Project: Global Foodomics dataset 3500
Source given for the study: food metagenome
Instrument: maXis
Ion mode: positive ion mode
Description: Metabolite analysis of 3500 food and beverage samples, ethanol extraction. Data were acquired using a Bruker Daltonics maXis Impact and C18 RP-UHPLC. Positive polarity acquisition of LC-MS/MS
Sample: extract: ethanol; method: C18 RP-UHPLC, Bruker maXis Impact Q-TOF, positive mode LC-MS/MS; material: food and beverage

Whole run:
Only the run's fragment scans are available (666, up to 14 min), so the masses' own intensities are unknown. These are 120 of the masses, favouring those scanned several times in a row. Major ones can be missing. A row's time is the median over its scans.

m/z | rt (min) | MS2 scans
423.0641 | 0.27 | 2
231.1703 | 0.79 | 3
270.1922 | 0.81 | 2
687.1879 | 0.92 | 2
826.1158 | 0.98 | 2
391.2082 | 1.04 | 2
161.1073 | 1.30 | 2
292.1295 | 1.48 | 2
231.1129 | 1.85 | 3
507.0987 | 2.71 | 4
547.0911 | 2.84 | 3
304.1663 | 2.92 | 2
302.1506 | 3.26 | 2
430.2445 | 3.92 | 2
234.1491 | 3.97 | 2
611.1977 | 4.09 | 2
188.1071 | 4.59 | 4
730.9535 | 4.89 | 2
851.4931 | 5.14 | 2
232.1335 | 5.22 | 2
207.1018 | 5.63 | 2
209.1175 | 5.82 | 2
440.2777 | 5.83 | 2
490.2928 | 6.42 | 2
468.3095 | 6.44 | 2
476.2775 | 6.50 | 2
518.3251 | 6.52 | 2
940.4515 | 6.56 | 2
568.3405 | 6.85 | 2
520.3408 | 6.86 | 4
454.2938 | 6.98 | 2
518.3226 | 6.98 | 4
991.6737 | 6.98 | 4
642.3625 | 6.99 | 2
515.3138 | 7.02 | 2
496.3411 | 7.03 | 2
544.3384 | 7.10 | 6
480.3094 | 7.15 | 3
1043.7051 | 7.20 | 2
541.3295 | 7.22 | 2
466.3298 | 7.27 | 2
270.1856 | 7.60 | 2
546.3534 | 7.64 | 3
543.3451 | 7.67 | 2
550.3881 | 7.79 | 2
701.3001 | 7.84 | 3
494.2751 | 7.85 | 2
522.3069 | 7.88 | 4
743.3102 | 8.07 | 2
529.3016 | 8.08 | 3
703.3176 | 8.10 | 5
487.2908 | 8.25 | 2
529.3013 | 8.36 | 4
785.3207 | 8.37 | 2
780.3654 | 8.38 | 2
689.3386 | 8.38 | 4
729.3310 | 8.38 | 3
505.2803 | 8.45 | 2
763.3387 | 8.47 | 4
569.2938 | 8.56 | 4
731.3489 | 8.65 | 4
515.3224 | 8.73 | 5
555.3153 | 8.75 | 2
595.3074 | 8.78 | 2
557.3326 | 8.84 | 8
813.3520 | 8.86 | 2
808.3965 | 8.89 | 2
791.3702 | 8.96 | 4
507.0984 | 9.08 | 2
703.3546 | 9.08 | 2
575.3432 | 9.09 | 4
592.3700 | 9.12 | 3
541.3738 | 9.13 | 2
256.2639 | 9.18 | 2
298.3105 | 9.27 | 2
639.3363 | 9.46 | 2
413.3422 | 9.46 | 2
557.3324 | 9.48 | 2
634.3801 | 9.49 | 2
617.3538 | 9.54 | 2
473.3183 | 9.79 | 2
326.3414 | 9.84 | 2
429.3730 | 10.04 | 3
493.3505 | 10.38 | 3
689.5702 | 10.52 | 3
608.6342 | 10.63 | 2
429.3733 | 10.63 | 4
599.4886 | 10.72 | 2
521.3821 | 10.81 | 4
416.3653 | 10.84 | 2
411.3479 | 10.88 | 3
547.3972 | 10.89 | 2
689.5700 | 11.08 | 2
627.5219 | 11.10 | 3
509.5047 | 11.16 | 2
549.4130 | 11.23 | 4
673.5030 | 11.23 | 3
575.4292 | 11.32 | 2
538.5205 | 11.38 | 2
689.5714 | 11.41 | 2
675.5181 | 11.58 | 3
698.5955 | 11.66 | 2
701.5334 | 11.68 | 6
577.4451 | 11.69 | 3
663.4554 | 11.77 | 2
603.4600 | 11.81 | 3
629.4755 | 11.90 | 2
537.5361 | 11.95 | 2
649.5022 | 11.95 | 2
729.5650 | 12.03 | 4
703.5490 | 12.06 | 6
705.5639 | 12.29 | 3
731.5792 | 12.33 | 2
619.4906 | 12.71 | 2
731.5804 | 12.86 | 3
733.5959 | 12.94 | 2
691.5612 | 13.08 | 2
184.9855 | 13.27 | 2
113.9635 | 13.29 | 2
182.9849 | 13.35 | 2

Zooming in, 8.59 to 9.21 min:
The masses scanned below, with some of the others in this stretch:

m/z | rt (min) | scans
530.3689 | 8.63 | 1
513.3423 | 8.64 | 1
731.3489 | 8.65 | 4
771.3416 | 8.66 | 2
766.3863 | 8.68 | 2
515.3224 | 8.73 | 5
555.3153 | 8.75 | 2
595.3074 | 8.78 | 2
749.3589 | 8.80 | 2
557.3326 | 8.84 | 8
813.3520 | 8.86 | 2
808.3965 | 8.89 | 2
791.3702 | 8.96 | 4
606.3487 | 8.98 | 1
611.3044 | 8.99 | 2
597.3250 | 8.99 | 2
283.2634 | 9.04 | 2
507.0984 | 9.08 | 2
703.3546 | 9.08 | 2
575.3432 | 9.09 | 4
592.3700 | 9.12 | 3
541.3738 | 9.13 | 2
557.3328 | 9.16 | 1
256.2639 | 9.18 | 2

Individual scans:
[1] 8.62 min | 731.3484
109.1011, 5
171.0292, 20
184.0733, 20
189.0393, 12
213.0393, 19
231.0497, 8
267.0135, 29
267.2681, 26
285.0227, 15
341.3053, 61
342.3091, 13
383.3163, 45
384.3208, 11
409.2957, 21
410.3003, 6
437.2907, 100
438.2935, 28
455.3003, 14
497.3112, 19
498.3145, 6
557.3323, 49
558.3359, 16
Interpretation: Tentative composition C35H55O16+. (p = 0.65).
Peak formulas, by exact mass:
109.1011: C8H13+
171.0292: C7H7O5+
189.0393: C7H9O6+
213.0393: C9H9O6+
231.0497: C9H11O7+
267.0135: C11H7O8+
267.2681: C18H35O+
341.3053: C21H41O3+
383.3163: C23H43O4+
409.2957: C24H41O5+
437.2907: C25H41O6+
455.3003: C25H43O7+
497.3112: C27H45O8+
557.3323: C29H49O10+ loss of C6H6O6

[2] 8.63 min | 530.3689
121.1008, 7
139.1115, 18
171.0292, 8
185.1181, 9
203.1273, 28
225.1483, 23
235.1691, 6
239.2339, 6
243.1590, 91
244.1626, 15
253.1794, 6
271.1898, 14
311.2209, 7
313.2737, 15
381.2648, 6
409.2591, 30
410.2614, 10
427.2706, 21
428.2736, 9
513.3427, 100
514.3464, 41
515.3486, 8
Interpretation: Mass differences fit NH3 to 513.3427. By mass alone: 171.0292 C7H7O5+, 121.1008 C9H13+. No confident formula. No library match.

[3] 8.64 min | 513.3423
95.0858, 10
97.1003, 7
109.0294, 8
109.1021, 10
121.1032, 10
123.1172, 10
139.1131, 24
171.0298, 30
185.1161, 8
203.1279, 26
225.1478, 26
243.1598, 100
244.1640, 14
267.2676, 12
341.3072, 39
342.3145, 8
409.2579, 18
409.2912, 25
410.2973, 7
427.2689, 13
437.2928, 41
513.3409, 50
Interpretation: By mass alone: 123.1172 C9H15+, 95.0858 C7H11+. No confident formula. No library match.

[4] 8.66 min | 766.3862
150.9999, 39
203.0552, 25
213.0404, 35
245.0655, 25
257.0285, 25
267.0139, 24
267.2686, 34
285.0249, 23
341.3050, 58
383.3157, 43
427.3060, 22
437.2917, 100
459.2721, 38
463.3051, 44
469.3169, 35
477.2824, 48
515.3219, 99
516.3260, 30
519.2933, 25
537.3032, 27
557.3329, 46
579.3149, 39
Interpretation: No confident formula. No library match.

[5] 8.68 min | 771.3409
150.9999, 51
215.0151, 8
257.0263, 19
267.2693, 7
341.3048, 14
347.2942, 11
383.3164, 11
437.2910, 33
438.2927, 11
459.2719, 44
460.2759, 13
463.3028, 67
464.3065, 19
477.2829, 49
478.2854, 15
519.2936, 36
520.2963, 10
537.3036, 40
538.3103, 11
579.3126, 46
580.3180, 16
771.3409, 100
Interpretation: Tentative composition C35H56NaO17+. (p = 0.69).
Peak formulas, by exact mass:
150.9999: C5H4NaO4+
257.0263: C8H10NaO8+
267.2693: C18H35O+
341.3048: C21H41O3+
347.2942: C23H39O2+
383.3164: C23H43O4+
437.2910: C25H41O6+
459.2719: C25H40NaO6+
463.3028: C25H44NaO6+
537.3036: C27H46NaO9+
538.3103: C27H47NaO9+•
579.3126: C29H48NaO10+ loss of C6H8O7
771.3409: C35H56NaO17+ (precursor)

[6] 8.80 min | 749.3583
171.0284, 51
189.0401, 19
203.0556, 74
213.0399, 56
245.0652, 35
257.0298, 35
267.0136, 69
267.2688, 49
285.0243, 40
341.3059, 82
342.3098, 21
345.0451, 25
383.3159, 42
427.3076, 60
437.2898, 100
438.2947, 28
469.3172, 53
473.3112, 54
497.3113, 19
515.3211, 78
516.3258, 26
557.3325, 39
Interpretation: Candidate ion formulas, none certain: C35H57O17+, score 0.75. If right, neutral C35H56O17, [M+H]+. Assuming C35H57O17+: assigned ions: 557.3325 C29H49O10+, 515.3211 C27H47O9+, 497.3113 C27H45O8+, 473.3112 C25H45O8+, 469.3172 C26H45O7+, 437.2898 C25H41O6+, 427.3076 C24H43O6+, 383.3159 C23H43O4+, 345.0451 C13H13O11+, 341.3059 C21H41O3+, 285.0243 C11H9O9+, 267.2688 C18H35O+, 267.0136 C11H7O8+, 257.0298 C10H9O8+, 245.0652 C10H13O7+, 213.0399 C9H9O6+, 203.0556 C8H11O6+, 189.0401 C7H9O6+, 171.0284 C7H7O5+. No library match.

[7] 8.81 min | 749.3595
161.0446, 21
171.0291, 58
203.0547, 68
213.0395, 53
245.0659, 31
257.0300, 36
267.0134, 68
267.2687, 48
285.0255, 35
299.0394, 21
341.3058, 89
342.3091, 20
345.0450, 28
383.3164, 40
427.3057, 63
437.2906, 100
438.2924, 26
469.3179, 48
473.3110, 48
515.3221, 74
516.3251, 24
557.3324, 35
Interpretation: Formula only (level 4): C35H56O17, [M+H]+.
Peak formulas, by exact mass:
161.0446: C6H9O5+
171.0291: C7H7O5+
203.0547: C8H11O6+
213.0395: C9H9O6+
245.0659: C10H13O7+
257.0300: C10H9O8+
267.0134: C11H7O8+
267.2687: C18H35O+
285.0255: C11H9O9+
299.0394: C12H11O9+
341.3058: C21H41O3+
345.0450: C13H13O11+
383.3164: C23H43O4+
427.3057: C24H43O6+
437.2906: C25H41O6+
469.3179: C26H45O7+
473.3110: C25H45O8+
515.3221: C27H47O9+
557.3324: C29H49O10+ loss of C6H8O7

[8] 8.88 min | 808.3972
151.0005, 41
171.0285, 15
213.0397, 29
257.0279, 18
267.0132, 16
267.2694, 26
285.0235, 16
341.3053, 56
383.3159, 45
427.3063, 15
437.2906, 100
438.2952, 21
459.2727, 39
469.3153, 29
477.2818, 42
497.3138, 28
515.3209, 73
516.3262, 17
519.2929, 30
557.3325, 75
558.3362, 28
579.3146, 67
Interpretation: [M+NH4]+ of C37H58O18; a weak lead is CCCCCCCCCCCCCCCCCC(=O)OCC(COC(=O)C(OC(C)=O)C(OC(C)=O)C(=O)O)OC(=O)C(OC(C)=O)C(OC(C)=O)C(=O)O or something close to it. This ion alone may not settle the call. (p = 0.51).
Peak formulas, by exact mass:
171.0285: C7H7O5+
213.0397: C9H9O6+
267.0132: C11H7O8+
267.2694: C18H35O+
285.0235: C11H9O9+
341.3053: C21H41O3+
383.3159: C23H43O4+
427.3063: C24H43O6+
437.2906: C25H41O6+
459.2727: C27H39O6+
469.3153: C26H45O7+
515.3209: C27H47O9+
557.3325: C29H49O10+
579.3146: C31H47O10+

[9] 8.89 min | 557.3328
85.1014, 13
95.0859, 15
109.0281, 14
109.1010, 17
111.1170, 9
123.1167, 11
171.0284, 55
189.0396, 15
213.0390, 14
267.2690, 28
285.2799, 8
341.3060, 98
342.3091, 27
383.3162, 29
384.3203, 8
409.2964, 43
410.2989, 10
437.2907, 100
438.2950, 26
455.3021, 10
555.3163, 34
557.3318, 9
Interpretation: Ion C29H49O10+, likely [M+H]+ of C29H48O10; structure open. (p = 0.85).
Candidates for C29H50O11 [M+H-H2O]+, with the chance of each:
CCCCCCCCCCCCCCCCCC(=O)OCC(O)COC(=O)C(OC(C)=O)C(OC(C)=O)C(=O)O: 0.08
CCCCCCCCCCCCCCCCCC(=O)OCC(CO)OC(=O)C(OC(C)=O)C(OC(C)=O)C(=O)O: 0.04
something else: 0.88
Peak formulas, by exact mass:
85.1014: C6H13+
95.0859: C7H11+
109.0281: C6H5O2+
109.1010: C8H13+
111.1170: C8H15+
123.1167: C9H15+
171.0284: C7H7O5+
189.0396: C7H9O6+
213.0390: C9H9O6+
267.2690: C18H35O+
285.2799: C18H37O2+
341.3060: C21H41O3+
383.3162: C23H43O4+ loss of C6H6O6
409.2964: C24H41O5+ loss of C5H8O5
437.2907: C25H41O6+ loss of C4H8O4
455.3021: C25H43O7+ loss of C4H6O3
557.3318: C29H49O10+ (precursor)

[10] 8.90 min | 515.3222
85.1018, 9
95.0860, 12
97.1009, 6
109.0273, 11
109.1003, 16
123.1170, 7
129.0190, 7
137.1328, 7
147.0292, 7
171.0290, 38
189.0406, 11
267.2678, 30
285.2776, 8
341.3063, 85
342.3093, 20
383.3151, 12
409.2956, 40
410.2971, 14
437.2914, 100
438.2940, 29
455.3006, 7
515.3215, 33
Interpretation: Tentative composition C27H47O9+. (p = 0.67).
Peak formulas, by exact mass:
85.1018: C6H13+
95.0860: C7H11+
97.1009: C7H13+
109.1003: C8H13+
123.1170: C9H15+
129.0190: C5H5O4+
137.1328: C10H17+
147.0292: C5H7O5+
171.0290: C7H7O5+
267.2678: C18H35O+
341.3063: C21H41O3+ loss of C6H6O6
383.3151: C23H43O4+ loss of C4H4O5
409.2956: C24H41O5+ loss of C3H6O4
437.2914: C25H41O6+ loss of C2H6O3
455.3006: C25H43O7+ loss of C2H4O2
515.3215: C27H47O9+ (precursor)

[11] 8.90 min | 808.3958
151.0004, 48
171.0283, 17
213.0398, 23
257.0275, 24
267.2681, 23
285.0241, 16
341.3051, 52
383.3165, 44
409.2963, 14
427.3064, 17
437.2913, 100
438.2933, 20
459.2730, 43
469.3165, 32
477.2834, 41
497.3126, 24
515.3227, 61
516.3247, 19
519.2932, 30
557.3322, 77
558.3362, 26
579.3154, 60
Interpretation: Ion C37H62NO18+, likely [M+NH4]+ of C37H58O18; structure open. This ion alone may not settle the call. (p = 0.75).
Peak formulas, by exact mass:
171.0283: C7H7O5+
213.0398: C9H9O6+
267.2681: C18H35O+
285.0241: C11H9O9+
341.3051: C21H41O3+
383.3165: C23H43O4+
409.2963: C24H41O5+
427.3064: C24H43O6+
437.2913: C25H41O6+
459.2730: C27H39O6+
469.3165: C26H45O7+
477.2834: C27H41O7+
497.3126: C27H45O8+
515.3227: C27H47O9+
557.3322: C29H49O10+
579.3154: C31H47O10+

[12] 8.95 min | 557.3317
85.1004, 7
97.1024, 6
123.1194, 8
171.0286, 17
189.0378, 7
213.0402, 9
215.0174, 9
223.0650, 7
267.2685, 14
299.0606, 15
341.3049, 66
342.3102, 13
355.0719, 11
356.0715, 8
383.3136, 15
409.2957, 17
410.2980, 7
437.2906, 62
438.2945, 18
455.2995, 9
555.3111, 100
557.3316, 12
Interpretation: Tentative composition C29H49O10+. This ion alone may not settle the call. (p = 0.65).
Peak formulas, by exact mass:
85.1004: C6H13+
171.0286: C7H7O5+
213.0402: C9H9O6+
267.2685: C18H35O+
341.3049: C21H41O3+
409.2957: C24H41O5+ loss of C5H8O5
437.2906: C25H41O6+ loss of C4H8O4
455.2995: C25H43O7+ loss of C4H6O3
557.3316: C29H49O10+ (precursor)

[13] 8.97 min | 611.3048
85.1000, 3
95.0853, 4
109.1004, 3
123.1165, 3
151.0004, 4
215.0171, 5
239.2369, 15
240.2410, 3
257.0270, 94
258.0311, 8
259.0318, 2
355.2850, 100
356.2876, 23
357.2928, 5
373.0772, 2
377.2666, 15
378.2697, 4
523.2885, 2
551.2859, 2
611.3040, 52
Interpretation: Ion C29H48NaO12+, likely [M+Na]+ of C29H48O12; structure open. (p = 0.91).
Candidates for C29H48O12 [M+Na]+, with the chance of each:
CCCCCCCCCCCCCCCC(=O)OCC(COC(=O)C(OC(C)=O)C(OC(C)=O)C(=O)O)OC(C)=O (in silico): 0.16
CCCCCCCCCCCCCCCC(=O)OC(COC(C)=O)COC(=O)C(OC(C)=O)C(OC(C)=O)C(=O)O (in silico): 0.05
something else: 0.79
Peak formulas, by exact mass:
215.0171: C6H8NaO7+
239.2369: C16H31O+
257.0270: C8H10NaO8+
355.2850: C21H39O4+
377.2666: C21H38NaO4+
611.3040: C29H48NaO12+ (precursor)

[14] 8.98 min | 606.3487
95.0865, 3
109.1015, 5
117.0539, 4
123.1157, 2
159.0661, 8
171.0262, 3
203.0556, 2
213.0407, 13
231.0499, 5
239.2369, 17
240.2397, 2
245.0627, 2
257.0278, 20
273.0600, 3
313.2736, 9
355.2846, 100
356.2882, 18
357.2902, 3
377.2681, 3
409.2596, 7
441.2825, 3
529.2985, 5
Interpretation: Appears at about the same time as scan 13, and together they fit one molecule, C29H48O12, as [M+Na]+ there and [M+NH4]+ here. That would make the ion C29H52NO12+.
Peak formulas, by exact mass:
109.1015: C8H13+
117.0539: C5H9O3+
159.0661: C7H11O4+
231.0499: C9H11O7+
239.2369: C16H31O+
313.2736: C19H37O3+
355.2846: C21H39O4+
409.2596: C23H37O6+ loss of C6H15NO6

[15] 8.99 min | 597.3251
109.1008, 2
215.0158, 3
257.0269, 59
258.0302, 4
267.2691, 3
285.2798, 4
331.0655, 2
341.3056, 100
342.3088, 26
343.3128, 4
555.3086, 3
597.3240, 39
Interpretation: Ion C29H50NaO11+, likely [M+Na]+ of C29H50O11; structure open. (p = 0.96).
Candidates for C29H50O11 [M+Na]+, with the chance of each:
CCCCCCCCCCCCCCCCCC(=O)OCC(O)COC(=O)C(OC(C)=O)C(OC(C)=O)C(=O)O: 0.24
CCCCCCCCCCCCCCCCCC(=O)OCC(CO)OC(=O)C(OC(C)=O)C(OC(C)=O)C(=O)O: 0.13
CCCCCCCCCCCCCCCCCC(=O)OCC(O)COC(=O)C(OC(C)=O)C(OCC=O)C(=O)O: 0.05
something else: 0.58
Peak formulas, by exact mass:
257.0269: C8H10NaO8+
285.2798: C18H37O2+
341.3056: C21H41O3+
597.3240: C29H50NaO11+ (precursor)

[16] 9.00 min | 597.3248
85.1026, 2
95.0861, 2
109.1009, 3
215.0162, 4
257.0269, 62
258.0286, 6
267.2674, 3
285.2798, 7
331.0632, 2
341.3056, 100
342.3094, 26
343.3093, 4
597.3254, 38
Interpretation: Ion C29H50NaO11+, likely [M+Na]+ of C29H50O11; structure open. (p = 0.96).
Candidates for C29H50O11 [M+Na]+, with the chance of each:
CCCCCCCCCCCCCCCCCC(=O)OCC(O)COC(=O)C(OC(C)=O)C(OC(C)=O)C(=O)O: 0.24
CCCCCCCCCCCCCCCCCC(=O)OCC(CO)OC(=O)C(OC(C)=O)C(OC(C)=O)C(=O)O: 0.13
CCCCCCCCCCCCCCCCCC(=O)OCC(O)COC(=O)C(OC(C)=O)C(OCC=O)C(=O)O: 0.05
something else: 0.58
Peak formulas, by exact mass:
215.0162: C6H8NaO7+
257.0269: C8H10NaO8+
285.2798: C18H37O2+
341.3056: C21H41O3+
597.3254: C29H50NaO11+ (precursor)

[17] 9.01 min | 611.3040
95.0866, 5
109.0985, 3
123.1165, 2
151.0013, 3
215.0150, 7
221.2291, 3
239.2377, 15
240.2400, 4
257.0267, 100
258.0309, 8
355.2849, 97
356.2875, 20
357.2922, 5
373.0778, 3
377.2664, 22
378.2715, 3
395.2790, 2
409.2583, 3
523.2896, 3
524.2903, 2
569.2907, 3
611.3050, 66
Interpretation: Ion C29H48NaO12+, likely [M+Na]+ of C29H48O12; structure open. (p = 0.91). Likely class: Carboxylic acids and derivatives.
Candidates for C29H48O12 [M+Na]+, with the chance of each:
CCCCCCCCCCCCCCCC(=O)OCC(COC(=O)C(OC(C)=O)C(OC(C)=O)C(=O)O)OC(C)=O (in silico): 0.16
CCCCCCCCCCCCCCCC(=O)OC(COC(C)=O)COC(=O)C(OC(C)=O)C(OC(C)=O)C(=O)O (in silico): 0.05
something else: 0.79
Peak formulas, by exact mass:
239.2377: C16H31O+
257.0267: C8H10NaO8+
355.2849: C21H39O4+
377.2664: C21H38NaO4+

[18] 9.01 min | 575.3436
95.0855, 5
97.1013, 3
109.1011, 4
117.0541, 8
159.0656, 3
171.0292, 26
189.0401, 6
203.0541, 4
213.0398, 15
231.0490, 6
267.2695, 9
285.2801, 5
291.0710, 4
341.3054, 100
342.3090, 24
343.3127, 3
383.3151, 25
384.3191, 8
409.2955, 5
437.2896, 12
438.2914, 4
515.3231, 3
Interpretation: Ion C29H51O11+, likely [M+H]+ of C29H50O11; structure open. (p = 1.00). Likely class: Carboxylic acids and derivatives.
Candidates for C29H50O11 [M+H]+, with the chance of each:
CCCCCCCCCCCCCCCCCC(=O)OCC(O)COC(=O)C(OC(C)=O)C(OC(C)=O)C(=O)O: 0.08
CCCCCCCCCCCCCCCCCC(=O)OCC(CO)OC(=O)C(OC(C)=O)C(OC(C)=O)C(=O)O: 0.07
CCCCCCCCCCCCCCCCCC(=O)OCC(COC(C)=O)OC(=O)CC(O)(CC(=O)O)C(=O)O (in silico): 0.04
CCCCCCCCCCCCCCCCCC(=O)OCC(COC(=O)CC(O)(CC(=O)O)C(=O)O)OC(C)=O (in silico): 0.03
something else: 0.78
Peak formulas, by exact mass:
95.0855: C7H11+
109.1011: C8H13+
117.0541: C5H9O3+
171.0292: C7H7O5+
189.0401: C7H9O6+
213.0398: C9H9O6+
267.2695: C18H35O+
285.2801: C18H37O2+
291.0710: C11H15O9+
341.3054: C21H41O3+
383.3151: C23H43O4+ loss of C6H8O7
409.2955: C24H41O5+ loss of C5H10O6
437.2896: C25H41O6+ loss of C4H10O5

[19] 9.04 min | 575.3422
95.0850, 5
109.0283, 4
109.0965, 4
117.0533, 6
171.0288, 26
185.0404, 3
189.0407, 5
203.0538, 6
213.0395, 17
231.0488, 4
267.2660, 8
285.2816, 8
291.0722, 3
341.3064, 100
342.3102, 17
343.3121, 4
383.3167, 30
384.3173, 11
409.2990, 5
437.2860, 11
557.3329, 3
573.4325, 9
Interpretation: Ion C29H51O11+, likely [M+H]+ of C29H50O11; structure open. (p = 0.84). Likely class: Carboxylic acids and derivatives. This ion alone may not settle the call.
Peak formulas, by exact mass:
95.0850: C7H11+
171.0288: C7H7O5+
213.0395: C9H9O6+
341.3064: C21H41O3+
383.3167: C23H43O4+ loss of C6H8O7

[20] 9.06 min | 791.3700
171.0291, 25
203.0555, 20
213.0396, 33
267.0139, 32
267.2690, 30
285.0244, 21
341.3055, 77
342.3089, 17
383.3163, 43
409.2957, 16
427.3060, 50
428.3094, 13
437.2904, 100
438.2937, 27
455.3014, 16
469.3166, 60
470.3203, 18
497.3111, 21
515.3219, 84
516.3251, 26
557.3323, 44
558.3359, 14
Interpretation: Elutes with scan 8, and together they fit one molecule, C37H58O18, as [M+NH4]+ there and [M+H]+ here. [M+H]+ of C37H58O18; a weak lead is CCCCCCCCCCCCCCCCCC(=O)OCC(COC(=O)C(OC(C)=O)C(OC(C)=O)C(=O)O)OC(=O)C(OC(C)=O)C(OC(C)=O)C(=O)O or something close to it. (p = 0.56).
Peak formulas, by exact mass:
171.0291: C7H7O5+
203.0555: C8H11O6+
213.0396: C9H9O6+
267.0139: C11H7O8+
267.2690: C18H35O+
285.0244: C11H9O9+
341.3055: C21H41O3+
383.3163: C23H43O4+
409.2957: C24H41O5+
427.3060: C24H43O6+
437.2904: C25H41O6+
455.3014: C25H43O7+
469.3166: C26H45O7+
497.3111: C27H45O8+
515.3219: C27H47O9+
557.3323: C29H49O10+

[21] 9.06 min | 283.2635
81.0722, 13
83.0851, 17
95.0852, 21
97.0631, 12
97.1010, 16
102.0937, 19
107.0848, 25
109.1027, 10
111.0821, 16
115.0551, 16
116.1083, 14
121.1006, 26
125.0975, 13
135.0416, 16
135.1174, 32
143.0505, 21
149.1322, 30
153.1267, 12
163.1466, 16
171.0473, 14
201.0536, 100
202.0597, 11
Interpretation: Composition C18H35O2+; not identified further.

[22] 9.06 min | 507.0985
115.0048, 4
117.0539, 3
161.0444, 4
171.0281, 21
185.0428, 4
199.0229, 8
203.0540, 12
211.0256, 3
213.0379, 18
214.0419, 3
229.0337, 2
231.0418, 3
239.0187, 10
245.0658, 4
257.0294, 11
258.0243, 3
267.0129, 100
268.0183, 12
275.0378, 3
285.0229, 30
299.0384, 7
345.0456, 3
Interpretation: Ion C19H23O16+, likely [M+H]+ of C19H22O16; structure open. (p = 0.82).
Peak formulas, by exact mass:
171.0281: C7H7O5+
239.0187: C10H7O7+
257.0294: C10H9O8+
267.0129: C11H7O8+

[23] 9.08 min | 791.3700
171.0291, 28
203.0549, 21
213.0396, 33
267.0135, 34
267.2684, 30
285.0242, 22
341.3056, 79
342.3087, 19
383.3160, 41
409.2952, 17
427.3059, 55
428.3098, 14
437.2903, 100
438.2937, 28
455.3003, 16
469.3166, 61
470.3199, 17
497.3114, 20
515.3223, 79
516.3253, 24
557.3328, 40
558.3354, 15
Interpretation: This mass peaks at the same time as that of scan 8, and the two masses fit one molecule, C37H58O18, as [M+NH4]+ there and [M+H]+ here. [M+H]+ of C37H58O18; a weak lead is CCCCCCCCCCCCCCCCCC(=O)OCC(COC(=O)C(OC(C)=O)C(OC(C)=O)C(=O)O)OC(=O)C(OC(C)=O)C(OC(C)=O)C(=O)O or something close to it. (p = 0.56).
Peak formulas, by exact mass:
171.0291: C7H7O5+
203.0549: C8H11O6+
213.0396: C9H9O6+
267.0135: C11H7O8+
267.2684: C18H35O+
285.0242: C11H9O9+
341.3056: C21H41O3+
383.3160: C23H43O4+
409.2952: C24H41O5+
427.3059: C24H43O6+
437.2903: C25H41O6+
455.3003: C25H43O7+
469.3166: C26H45O7+
497.3114: C27H45O8+
515.3223: C27H47O9+
557.3328: C29H49O10+

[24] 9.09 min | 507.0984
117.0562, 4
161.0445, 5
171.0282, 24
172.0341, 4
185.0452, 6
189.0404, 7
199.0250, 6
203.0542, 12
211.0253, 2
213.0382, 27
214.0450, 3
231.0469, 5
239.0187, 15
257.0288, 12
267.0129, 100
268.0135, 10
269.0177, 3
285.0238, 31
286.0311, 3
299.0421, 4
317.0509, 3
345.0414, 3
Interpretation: Ion C19H23O16+, likely [M+H]+ of C19H22O16; structure open. (p = 0.82).
Peak formulas, by exact mass:
161.0445: C6H9O5+
171.0282: C7H7O5+
185.0452: C8H9O5+
189.0404: C7H9O6+
203.0542: C8H11O6+
239.0187: C10H7O7+
257.0288: C10H9O8+
267.0129: C11H7O8+
285.0238: C11H9O9+

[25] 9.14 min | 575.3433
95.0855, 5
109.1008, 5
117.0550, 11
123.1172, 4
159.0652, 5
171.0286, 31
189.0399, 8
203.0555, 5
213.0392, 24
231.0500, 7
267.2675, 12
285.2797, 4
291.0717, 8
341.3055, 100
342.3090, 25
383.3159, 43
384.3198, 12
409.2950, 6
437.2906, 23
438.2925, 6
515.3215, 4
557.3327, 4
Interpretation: Ion C29H51O11+, likely [M+H]+ of C29H50O11; structure open. (p = 1.00).
Candidates for C29H50O11 [M+H]+, with the chance of each:
CCCCCCCCCCCCCCCCCC(=O)OCC(O)COC(=O)C(OC(C)=O)C(OC(C)=O)C(=O)O: 0.08
CCCCCCCCCCCCCCCCCC(=O)OCC(CO)OC(=O)C(OC(C)=O)C(OC(C)=O)C(=O)O: 0.07
CCCCCCCCCCCCCCCCCC(=O)OCC(COC(C)=O)OC(=O)CC(O)(CC(=O)O)C(=O)O (in silico): 0.04
CCCCCCCCCCCCCCCCCC(=O)OCC(COC(=O)CC(O)(CC(=O)O)C(=O)O)OC(C)=O (in silico): 0.03
something else: 0.78
Peak formulas, by exact mass:
95.0855: C7H11+
109.1008: C8H13+
117.0550: C5H9O3+
159.0652: C7H11O4+
171.0286: C7H7O5+
189.0399: C7H9O6+
203.0555: C8H11O6+
213.0392: C9H9O6+
231.0500: C9H11O7+
267.2675: C18H35O+
285.2797: C18H37O2+
291.0717: C11H15O9+
341.3055: C21H41O3+
383.3159: C23H43O4+ loss of C6H8O7
409.2950: C24H41O5+ loss of C5H10O6
437.2906: C25H41O6+ loss of C4H10O5
515.3215: C27H47O9+ loss of C2H4O2

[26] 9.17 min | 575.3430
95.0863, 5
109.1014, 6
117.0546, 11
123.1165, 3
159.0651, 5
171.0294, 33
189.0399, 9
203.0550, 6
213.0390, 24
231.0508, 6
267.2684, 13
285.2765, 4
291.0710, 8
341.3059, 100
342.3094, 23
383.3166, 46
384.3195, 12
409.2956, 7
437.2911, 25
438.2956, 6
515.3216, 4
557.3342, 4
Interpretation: Ion C29H51O11+, likely [M+H]+ of C29H50O11; structure open. (p = 1.00). Likely class: Carboxylic acids and derivatives.
Candidates for C29H50O11 [M+H]+, with the chance of each:
CCCCCCCCCCCCCCCCCC(=O)OCC(O)COC(=O)C(OC(C)=O)C(OC(C)=O)C(=O)O: 0.08
CCCCCCCCCCCCCCCCCC(=O)OCC(CO)OC(=O)C(OC(C)=O)C(OC(C)=O)C(=O)O: 0.07
CCCCCCCCCCCCCCCCCC(=O)OCC(COC(C)=O)OC(=O)CC(O)(CC(=O)O)C(=O)O (in silico): 0.04
CCCCCCCCCCCCCCCCCC(=O)OCC(COC(=O)CC(O)(CC(=O)O)C(=O)O)OC(C)=O (in silico): 0.03
something else: 0.78
Peak formulas, by exact mass:
95.0863: C7H11+
109.1014: C8H13+
117.0546: C5H9O3+
159.0651: C7H11O4+
171.0294: C7H7O5+
189.0399: C7H9O6+
203.0550: C8H11O6+
213.0390: C9H9O6+
231.0508: C9H11O7+
267.2684: C18H35O+
291.0710: C11H15O9+
341.3059: C21H41O3+
383.3166: C23H43O4+ loss of C6H8O7
409.2956: C24H41O5+ loss of C5H10O6
437.2911: C25H41O6+ loss of C4H10O5

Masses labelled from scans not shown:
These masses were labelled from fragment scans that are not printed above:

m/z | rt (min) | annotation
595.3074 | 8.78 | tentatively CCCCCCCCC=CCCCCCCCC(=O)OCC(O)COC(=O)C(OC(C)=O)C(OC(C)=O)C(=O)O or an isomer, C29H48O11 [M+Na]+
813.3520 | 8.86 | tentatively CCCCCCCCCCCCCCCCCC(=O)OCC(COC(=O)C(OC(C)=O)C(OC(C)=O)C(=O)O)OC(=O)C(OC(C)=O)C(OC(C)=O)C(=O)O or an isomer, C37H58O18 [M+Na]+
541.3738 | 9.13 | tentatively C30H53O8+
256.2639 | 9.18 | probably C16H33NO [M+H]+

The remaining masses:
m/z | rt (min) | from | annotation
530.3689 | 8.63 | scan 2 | not assigned
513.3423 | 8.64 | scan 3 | not assigned
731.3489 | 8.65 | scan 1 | tentatively C35H55O16+
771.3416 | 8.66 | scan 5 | tentatively C35H56NaO17+
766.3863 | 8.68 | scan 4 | not assigned
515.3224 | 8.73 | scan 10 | tentatively C27H47O9+
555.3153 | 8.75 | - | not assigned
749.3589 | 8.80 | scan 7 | probably C35H56O17 [M+H]+
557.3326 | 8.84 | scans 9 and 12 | probably C29H48O10 [M+H]+
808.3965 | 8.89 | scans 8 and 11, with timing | probably [M+NH4]+ of the molecule that gives 791.3702 (C37H58O18)
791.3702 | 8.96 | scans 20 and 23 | tentatively CCCCCCCCCCCCCCCCCC(=O)OCC(COC(=O)C(OC(C)=O)C(OC(C)=O)C(=O)O)OC(=O)C(OC(C)=O)C(OC(C)=O)C(=O)O or an isomer, C37H58O18 [M+H]+
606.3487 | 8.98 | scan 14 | probably C29H48O12 [M+NH4]+
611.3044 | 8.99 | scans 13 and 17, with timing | probably [M+Na]+ of the molecule that gives 606.3487 (C29H48O12)
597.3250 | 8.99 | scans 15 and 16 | probably C29H50O11 [M+Na]+
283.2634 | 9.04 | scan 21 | probably C18H35O2+
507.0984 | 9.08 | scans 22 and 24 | probably C19H22O16 [M+H]+
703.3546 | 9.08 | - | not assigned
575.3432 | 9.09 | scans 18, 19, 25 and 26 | probably C29H50O11 [M+H]+
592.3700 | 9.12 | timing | probably [M+NH4]+ of the molecule that gives 575.3432 (C29H50O11)
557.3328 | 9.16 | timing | probably [M+H-H2O]+ of the molecule that gives 575.3432 (C29H50O11)

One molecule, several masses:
- At 8.96 min, 2 masses probably come from one molecule, tentatively CCCCCCCCCCCCCCCCCC(=O)OCC(COC(=O)C(OC(C)=O)C(OC(C)=O)C(=O)O)OC(=O)C(OC(C)=O)C(OC(C)=O)C(=O)O or an isomer (C37H58O18): 791.3702 [M+H]+ and 808.3965 [M+NH4]+.
- At 8.98 min, 2 masses probably come from one molecule, C29H48O12: 606.3487 [M+NH4]+ and 611.3044 [M+Na]+.
- At 9.09 min, 3 masses probably come from one molecule, C29H50O11: 575.3432 [M+H]+, 592.3700 [M+NH4]+ and 557.3328 [M+H-H2O]+.